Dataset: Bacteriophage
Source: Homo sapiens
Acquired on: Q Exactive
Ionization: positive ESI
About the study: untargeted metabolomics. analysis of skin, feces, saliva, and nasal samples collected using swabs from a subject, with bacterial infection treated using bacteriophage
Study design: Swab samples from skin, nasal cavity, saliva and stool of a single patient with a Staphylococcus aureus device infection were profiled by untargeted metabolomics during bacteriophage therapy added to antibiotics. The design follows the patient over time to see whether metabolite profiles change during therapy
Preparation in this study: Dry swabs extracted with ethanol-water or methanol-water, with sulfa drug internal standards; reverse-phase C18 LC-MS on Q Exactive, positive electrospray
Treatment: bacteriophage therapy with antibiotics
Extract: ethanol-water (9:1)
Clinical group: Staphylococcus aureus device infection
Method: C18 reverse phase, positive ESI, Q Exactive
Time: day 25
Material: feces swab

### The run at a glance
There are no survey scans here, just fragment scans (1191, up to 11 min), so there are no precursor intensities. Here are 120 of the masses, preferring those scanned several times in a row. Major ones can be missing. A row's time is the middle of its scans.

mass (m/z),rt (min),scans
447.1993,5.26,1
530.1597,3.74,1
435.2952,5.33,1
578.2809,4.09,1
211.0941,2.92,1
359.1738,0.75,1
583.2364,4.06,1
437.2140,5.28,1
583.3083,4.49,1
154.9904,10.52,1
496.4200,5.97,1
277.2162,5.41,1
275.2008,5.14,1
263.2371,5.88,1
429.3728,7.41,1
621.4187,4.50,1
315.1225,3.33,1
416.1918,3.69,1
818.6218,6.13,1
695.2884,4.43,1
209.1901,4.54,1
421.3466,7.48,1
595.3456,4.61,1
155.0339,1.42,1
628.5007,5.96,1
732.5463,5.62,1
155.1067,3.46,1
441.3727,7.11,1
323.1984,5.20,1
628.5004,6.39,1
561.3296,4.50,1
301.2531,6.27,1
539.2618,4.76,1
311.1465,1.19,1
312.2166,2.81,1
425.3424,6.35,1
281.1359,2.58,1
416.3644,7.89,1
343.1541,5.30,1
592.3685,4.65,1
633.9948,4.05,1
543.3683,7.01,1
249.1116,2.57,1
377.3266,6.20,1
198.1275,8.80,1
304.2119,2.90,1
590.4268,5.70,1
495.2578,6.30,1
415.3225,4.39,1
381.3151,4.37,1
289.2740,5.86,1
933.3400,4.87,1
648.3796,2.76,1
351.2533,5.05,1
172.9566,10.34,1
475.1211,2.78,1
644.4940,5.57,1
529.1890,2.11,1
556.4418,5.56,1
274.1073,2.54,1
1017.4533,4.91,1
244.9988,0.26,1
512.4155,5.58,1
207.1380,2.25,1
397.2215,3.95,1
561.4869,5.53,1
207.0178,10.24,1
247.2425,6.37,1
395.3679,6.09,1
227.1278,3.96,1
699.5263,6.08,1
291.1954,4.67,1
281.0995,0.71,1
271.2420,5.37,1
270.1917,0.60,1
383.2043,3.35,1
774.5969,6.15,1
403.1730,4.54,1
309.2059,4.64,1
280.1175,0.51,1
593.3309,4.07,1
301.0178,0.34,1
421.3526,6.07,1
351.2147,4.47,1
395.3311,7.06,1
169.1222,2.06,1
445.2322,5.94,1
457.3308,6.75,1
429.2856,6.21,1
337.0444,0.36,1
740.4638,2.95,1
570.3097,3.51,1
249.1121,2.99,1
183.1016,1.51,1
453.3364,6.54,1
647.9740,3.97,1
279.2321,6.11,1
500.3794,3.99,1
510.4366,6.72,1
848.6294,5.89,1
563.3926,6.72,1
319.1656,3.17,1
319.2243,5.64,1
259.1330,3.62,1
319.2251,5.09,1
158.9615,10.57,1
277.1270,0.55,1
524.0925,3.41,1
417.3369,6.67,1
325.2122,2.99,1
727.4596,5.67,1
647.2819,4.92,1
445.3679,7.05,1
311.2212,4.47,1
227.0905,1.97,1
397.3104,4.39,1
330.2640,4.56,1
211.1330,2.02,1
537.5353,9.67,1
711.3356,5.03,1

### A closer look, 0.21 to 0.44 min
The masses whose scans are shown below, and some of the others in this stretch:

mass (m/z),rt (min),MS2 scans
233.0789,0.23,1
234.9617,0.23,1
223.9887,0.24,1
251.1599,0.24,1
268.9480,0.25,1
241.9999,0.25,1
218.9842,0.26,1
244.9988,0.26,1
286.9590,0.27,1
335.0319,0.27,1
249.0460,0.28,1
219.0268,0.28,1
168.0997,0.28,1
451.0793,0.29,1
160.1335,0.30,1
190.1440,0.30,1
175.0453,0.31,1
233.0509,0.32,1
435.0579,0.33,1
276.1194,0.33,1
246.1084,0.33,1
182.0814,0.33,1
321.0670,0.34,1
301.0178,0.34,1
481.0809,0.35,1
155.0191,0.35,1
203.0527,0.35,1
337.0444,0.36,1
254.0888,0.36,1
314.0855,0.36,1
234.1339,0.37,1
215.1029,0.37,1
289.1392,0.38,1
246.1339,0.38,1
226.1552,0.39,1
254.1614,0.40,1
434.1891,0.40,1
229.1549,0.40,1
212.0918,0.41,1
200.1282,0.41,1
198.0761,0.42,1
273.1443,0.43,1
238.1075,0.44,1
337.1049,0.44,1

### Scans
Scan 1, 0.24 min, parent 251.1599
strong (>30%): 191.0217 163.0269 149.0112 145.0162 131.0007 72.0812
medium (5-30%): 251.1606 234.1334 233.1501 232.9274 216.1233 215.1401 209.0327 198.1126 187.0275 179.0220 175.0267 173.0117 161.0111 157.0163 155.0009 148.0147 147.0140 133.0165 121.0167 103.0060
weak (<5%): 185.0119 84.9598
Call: Composition C10H23N2O5+; not identified further. This scan alone may not settle the call. Some main peaks are unassigned, so the spectrum may be mixed.

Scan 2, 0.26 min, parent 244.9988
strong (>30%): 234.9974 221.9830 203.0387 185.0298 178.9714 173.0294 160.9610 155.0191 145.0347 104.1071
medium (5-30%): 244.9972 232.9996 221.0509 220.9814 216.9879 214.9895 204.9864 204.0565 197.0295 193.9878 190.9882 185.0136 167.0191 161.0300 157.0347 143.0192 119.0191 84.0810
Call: Losses from the precursor: CH2O to 214.9895.

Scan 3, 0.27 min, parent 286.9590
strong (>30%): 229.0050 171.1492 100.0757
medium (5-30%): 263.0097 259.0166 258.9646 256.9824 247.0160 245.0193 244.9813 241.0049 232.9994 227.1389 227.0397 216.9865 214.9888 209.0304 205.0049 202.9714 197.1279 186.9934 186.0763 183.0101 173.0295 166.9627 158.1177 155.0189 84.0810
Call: Losses from the precursor: CO to 258.9646. Small ions: 84.0810 C5H10N+.

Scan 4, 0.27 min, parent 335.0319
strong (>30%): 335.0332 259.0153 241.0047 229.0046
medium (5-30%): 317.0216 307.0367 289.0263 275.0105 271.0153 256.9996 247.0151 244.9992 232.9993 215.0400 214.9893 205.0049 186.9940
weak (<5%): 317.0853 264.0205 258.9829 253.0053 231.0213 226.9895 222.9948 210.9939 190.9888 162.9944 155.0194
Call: Losses from the precursor: CO to 307.0367, CH2O2 to 289.0263, C2H4O2 to 275.0105, CH2O2 + H2O to 271.0153. Formula candidates: C15H12O7P+ 0.80; C16H12ClO6+ 0.15. Assuming C15H12O7P+: peaks explained: 317.0216 C15H10O6P+, 307.0367 C14H12O6P+, 289.0263 C14H10O5P+, 275.0105 C13H8O5P+, 271.0153 C14H8O4P+, 259.0153 C13H8O4P+, 247.0151 C12H8O4P+, 232.9993 C11H6O4P+, 205.0049 C10H6O3P+.

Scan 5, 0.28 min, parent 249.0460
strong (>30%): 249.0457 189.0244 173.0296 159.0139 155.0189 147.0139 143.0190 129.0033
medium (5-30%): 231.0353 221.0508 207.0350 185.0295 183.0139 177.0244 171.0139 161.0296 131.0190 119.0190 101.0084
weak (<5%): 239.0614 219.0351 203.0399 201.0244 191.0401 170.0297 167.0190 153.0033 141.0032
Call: Losses from the precursor: CO to 221.0508, C2H4O2 to 189.0244.

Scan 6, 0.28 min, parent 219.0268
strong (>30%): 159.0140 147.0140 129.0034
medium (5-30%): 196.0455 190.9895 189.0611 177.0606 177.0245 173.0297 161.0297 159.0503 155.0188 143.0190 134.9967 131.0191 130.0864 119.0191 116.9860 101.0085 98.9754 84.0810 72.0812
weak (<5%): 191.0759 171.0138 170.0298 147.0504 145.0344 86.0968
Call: Unassigned.

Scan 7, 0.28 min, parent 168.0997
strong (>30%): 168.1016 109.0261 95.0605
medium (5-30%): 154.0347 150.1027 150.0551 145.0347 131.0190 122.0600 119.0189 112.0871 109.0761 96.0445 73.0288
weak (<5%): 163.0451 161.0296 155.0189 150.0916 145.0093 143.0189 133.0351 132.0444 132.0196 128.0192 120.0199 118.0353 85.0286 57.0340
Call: Ion formula probably C9H14NO2+. Some main peaks are unassigned, so the spectrum may be mixed.

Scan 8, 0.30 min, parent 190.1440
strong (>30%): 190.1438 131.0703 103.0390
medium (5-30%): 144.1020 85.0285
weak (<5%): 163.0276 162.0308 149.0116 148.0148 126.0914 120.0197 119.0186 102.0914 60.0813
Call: [M]+ of C9H20NO3, probably [(2R)-4-ethoxy-2-hydroxy-4-oxobutyl]-trimethylazanium, CCOC(=O)CC(O)C[N+](C)(C)C.
Possible structures for C9H20NO3 [M]+ (probability): [(2R)-4-ethoxy-2-hydroxy-4-oxobutyl]-trimethylazanium, CCOC(=O)CC(O)C[N+](C)(C)C (0.71); not listed (0.29)
Peak assignments: 60.0813: C3H10N+ protonated trimethylamine; 85.0285: C4H5O2+ acylcarnitine marker; 103.0390: C4H7O3+ (C5H13N lost); 131.0703: C6H11O3+ (*CC(O)CC(=O)OCC); 144.1020: C7H14NO2+ (C2H6O lost); 190.1438: C9H20NO3+ (precursor)

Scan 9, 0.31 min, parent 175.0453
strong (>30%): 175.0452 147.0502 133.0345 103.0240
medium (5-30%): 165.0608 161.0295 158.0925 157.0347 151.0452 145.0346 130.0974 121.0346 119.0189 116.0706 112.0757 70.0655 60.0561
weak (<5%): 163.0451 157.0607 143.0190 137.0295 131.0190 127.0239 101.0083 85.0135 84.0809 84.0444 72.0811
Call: Losses from the precursor: H2O to 157.0347, CO to 147.0502, CH2O to 145.0346, C2H2O to 133.0345.

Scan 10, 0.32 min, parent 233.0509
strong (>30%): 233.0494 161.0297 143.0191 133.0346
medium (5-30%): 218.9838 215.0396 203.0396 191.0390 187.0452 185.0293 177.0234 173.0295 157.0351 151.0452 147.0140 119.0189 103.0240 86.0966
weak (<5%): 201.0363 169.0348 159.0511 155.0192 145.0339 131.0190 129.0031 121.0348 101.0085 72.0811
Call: Losses from the precursor: H2O to 215.0396, CH2O to 203.0396, CH2O2 to 187.0452, C2H4O2 to 173.0295.

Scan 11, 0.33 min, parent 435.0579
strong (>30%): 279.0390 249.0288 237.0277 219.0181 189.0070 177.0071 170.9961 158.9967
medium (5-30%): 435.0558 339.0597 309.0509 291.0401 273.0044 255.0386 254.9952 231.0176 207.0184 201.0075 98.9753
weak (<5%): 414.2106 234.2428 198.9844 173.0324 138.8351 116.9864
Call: Likely metal adduct ion.

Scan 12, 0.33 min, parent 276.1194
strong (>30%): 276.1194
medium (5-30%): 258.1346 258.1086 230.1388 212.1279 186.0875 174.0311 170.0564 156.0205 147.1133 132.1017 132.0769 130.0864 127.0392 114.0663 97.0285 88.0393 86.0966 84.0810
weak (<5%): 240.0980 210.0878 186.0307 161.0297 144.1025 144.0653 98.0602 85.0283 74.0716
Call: Ion formula probably C10H18N3O6+. This scan alone may not settle the call.
Peak assignments: 84.0810: C5H10N+ (C5H8N2O6 lost); 85.0283: C4H5O2+ (C6H13N3O4 lost); 86.0966: C5H12N+ (C5H6N2O6 lost); 88.0393: C3H6NO2+ (C7H12N2O4 lost); 97.0285: C5H5O2+ (C5H13N3O4 lost); 98.0602: C5H8NO+ (C5H10N2O5 lost); 114.0663: C4H8N3O+ (C6H10O5 lost); 127.0392: C6H7O3+ (C4H11N3O3 lost); 130.0864: C6H12NO2+ (C4H6N2O4 lost); 132.0769: C4H10N3O2+ (C6H8O4 lost); 132.1017: C6H14NO2+ (C4H4N2O4 lost); 144.0653: C6H10NO3+ (C4H8N2O3 lost); 144.1025: C7H14NO2+ (C3H4N2O4 lost); 147.1133: C6H15N2O2+ (C4H3NO4 lost); 170.0564: C6H8N3O3+ (C4H10O3 lost); 186.0875: C7H12N3O3+ (C3H6O3 lost); 210.0878: C9H12N3O3+; 240.0980: C10H14N3O4+ (2 H2O lost); 258.1086: C10H16N3O5+ (H2O lost); 276.1194: C10H18N3O6+ (precursor)

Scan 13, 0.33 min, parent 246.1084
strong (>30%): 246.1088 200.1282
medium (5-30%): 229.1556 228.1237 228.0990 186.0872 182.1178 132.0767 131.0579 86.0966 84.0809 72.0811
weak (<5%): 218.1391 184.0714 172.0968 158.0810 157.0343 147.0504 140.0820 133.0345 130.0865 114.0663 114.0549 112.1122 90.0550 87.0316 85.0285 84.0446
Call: Ion formula probably C9H16N3O5+. This scan alone may not settle the call.
Peak assignments: 72.0811: C4H10N+ (C5H6N2O5 lost); 84.0446: C4H6NO+ (C5H10N2O4 lost); 84.0809: C5H10N+ (C4H6N2O5 lost); 85.0285: C4H5O2+ (C5H11N3O3 lost); 86.0966: C5H12N+ (C4H4N2O5 lost); 90.0550: C3H8NO2+ (C6H8N2O3 lost); 112.1122: C7H14N+ (C2H2N2O5 lost); 114.0549: C5H8NO2+ (C4H8N2O3 lost); 114.0663: C4H8N3O+ (C5H8O4 lost); 130.0865: C6H12NO2+ (C3H4N2O3 lost); 132.0767: C4H10N3O2+ (C5H6O3 lost); 140.0820: C6H10N3O+ (C3H6O4 lost); 158.0810: C7H12NO3+ (C2H4N2O2 lost); 172.0968: C8H14NO3+ (CH2N2O2 lost); 184.0714: C7H10N3O3+ (C2H6O2 lost); 186.0872: C7H12N3O3+ (C2H4O2 lost); 228.0990: C9H14N3O4+ (H2O lost); 246.1088: C9H16N3O5+ (precursor)

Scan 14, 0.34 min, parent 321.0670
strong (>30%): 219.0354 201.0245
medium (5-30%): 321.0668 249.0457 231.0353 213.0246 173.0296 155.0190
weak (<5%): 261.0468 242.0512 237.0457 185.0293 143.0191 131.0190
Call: Formula candidates: C9H13N4O9+ 0.11.

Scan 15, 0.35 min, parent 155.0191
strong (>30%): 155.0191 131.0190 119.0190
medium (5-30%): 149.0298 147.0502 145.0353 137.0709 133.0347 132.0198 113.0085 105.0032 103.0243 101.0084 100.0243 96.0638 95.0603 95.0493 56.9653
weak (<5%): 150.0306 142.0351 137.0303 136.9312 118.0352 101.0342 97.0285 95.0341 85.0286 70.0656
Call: Losses from the precursor: C2H2O to 113.0085.

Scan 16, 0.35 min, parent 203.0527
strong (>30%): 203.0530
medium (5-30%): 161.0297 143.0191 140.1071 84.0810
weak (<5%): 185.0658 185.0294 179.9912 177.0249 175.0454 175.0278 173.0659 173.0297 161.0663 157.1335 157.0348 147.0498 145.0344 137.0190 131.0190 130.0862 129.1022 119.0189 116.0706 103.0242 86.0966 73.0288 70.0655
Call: Small ions: 73.0288 C3H5O2+.

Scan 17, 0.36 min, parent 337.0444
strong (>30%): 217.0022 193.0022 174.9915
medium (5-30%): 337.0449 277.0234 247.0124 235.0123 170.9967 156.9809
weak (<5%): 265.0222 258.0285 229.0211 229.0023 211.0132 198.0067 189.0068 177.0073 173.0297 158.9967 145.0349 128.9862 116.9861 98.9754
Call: Likely metal adduct ion.

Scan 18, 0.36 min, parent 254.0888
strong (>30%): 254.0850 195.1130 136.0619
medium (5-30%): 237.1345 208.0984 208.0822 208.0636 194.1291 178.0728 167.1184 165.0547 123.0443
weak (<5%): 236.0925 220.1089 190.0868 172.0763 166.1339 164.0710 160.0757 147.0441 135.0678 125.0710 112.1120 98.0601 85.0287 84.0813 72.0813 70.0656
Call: Small ions: 136.0619 C5H6N5+, 123.0443 C7H7O2+. Often a marker: 136.0619 (protonated adenine); isomers are possible.

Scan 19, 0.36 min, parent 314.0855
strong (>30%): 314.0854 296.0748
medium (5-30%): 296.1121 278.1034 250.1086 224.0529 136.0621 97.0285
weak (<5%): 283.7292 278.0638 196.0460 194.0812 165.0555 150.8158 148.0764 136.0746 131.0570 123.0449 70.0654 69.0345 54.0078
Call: Ion formula probably C11H17NNaO8+.
Possible structures for C11H17NO8 [M+Na]+ (probability): 5-N-Acetyl-2-deoxy-2,3-didehydro-neuraminic acid, CC(=O)NC1C(O)C=C(C(=O)O)OC1C(O)C(O)CO (0.25); N-Fructosyl pyroglutamate, O=C(O)C1CCC(=O)N1CC1(O)OC(CO)C(O)C1O (0.04); not listed (0.71)
Peak assignments: 69.0345: C4H5O+; 70.0654: C4H8N+; 97.0285: C5H5O2+; 123.0449: C7H7O2+ (C4H10NNaO6 lost); 148.0764: C9H10NO+; 165.0555: C9H9O3+; 194.0812: C10H12NO3+; 196.0460: C5H10NO7+ (C6H7NaO lost); 224.0529: C8H11NNaO5+ (C3H6O3 lost); 296.0748: C11H15NNaO7+ (H2O lost); 314.0854: C11H17NNaO8+ (precursor)

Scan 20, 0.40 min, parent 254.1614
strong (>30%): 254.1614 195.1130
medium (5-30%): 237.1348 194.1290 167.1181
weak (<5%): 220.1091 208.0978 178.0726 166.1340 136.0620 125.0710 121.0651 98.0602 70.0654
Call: [M+H]+ of C11H19N5O2; a weak lead is Verpacamide A, NC(N)=NCCCC1NC(=O)C2CCCN2C1=O or something close to it.
Peak assignments: 136.0620: C5H6N5+ (C6H14O2 lost); 167.1181: C9H15N2O+ (C2H5N3O lost); 194.1290: C10H16N3O+ (CH4N2O lost); 195.1130: C10H15N2O2+ (CH5N3 lost); 237.1348: C11H17N4O2+ (NH3 lost); 254.1614: C11H20N5O2+ (precursor)

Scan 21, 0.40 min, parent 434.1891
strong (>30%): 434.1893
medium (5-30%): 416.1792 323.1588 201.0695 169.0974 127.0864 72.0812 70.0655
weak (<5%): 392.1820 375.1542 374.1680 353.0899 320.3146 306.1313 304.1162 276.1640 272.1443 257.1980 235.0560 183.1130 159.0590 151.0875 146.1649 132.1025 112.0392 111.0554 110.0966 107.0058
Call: Ion C17H32N5O4S2+, likely [M+H]+ of C17H31N5O4S2; structure open.
Peak assignments: 70.0655: C4H8N+; 72.0812: C4H10N+; 110.0966: C7H12N+; 111.0554: C5H7N2O+; 112.0392: C5H6NO2+; 127.0864: C6H11N2O+; 132.1025: C6H14NO2+; 146.1649: C7H20N3+; 151.0875: C8H11N2O+; 159.0590: C6H11N2OS+; 169.0974: C8H13N2O2+; 183.1130: C9H15N2O2+; 257.1980: C12H25N4O2+ (C5H7NO2S2 lost); 276.1640: C13H26NO3S+ (C4H6N4OS lost); 306.1313: C12H24N3O2S2+ (C5H8N2O2 lost); 374.1680: C15H28N5O2S2+ (C2H4O2 lost); 416.1792: C17H30N5O3S2+ (H2O lost); 434.1893: C17H32N5O4S2+ (precursor)

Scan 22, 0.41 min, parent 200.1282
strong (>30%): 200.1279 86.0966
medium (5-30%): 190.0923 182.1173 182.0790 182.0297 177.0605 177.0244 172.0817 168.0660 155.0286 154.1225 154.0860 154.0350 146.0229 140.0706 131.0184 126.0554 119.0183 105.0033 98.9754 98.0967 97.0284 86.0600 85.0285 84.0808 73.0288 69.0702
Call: Ion C10H18NO3+, likely [M+H]+ of C10H17NO3; structure open.

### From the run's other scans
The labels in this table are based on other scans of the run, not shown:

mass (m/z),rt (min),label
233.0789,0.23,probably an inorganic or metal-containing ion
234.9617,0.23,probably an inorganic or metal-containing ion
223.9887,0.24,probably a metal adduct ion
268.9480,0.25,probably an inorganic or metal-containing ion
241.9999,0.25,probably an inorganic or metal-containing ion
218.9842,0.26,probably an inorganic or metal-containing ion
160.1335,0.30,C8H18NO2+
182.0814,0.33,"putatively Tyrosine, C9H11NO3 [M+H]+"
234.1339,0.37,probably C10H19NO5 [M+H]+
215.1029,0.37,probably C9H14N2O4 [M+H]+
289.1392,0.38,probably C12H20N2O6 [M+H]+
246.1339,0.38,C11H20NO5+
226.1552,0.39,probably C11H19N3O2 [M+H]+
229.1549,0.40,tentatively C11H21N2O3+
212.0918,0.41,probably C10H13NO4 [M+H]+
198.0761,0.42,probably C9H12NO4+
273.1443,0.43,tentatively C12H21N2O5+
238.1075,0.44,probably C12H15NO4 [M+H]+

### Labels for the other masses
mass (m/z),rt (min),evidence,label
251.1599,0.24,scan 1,probably C10H23N2O5+ (the spectrum may be mixed)
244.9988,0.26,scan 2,unassigned
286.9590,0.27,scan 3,unassigned
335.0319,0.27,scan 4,unassigned
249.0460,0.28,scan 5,unassigned
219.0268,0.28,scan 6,unassigned
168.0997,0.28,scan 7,tentatively C9H14NO2+ (the spectrum may be mixed)
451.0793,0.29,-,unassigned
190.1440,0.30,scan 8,"likely [(2R)-4-ethoxy-2-hydroxy-4-oxobutyl]-trimethylazanium, C9H20NO3 [M]+"
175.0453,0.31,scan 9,unassigned
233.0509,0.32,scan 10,unassigned
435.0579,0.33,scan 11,probably a metal adduct ion
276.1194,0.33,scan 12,tentatively C10H18N3O6+
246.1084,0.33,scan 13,tentatively C9H16N3O5+
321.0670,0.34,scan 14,unassigned
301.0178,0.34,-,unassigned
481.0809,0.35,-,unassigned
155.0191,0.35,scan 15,unassigned
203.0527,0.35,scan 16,unassigned
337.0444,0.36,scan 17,probably a metal adduct ion
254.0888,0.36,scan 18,unassigned
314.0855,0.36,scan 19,tentatively C11H17NNaO8+
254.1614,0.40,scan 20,"tentatively Verpacamide A or an isomer, C11H19N5O2 [M+H]+"
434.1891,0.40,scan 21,probably C17H31N5O4S2 [M+H]+
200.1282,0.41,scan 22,probably C10H17NO3 [M+H]+
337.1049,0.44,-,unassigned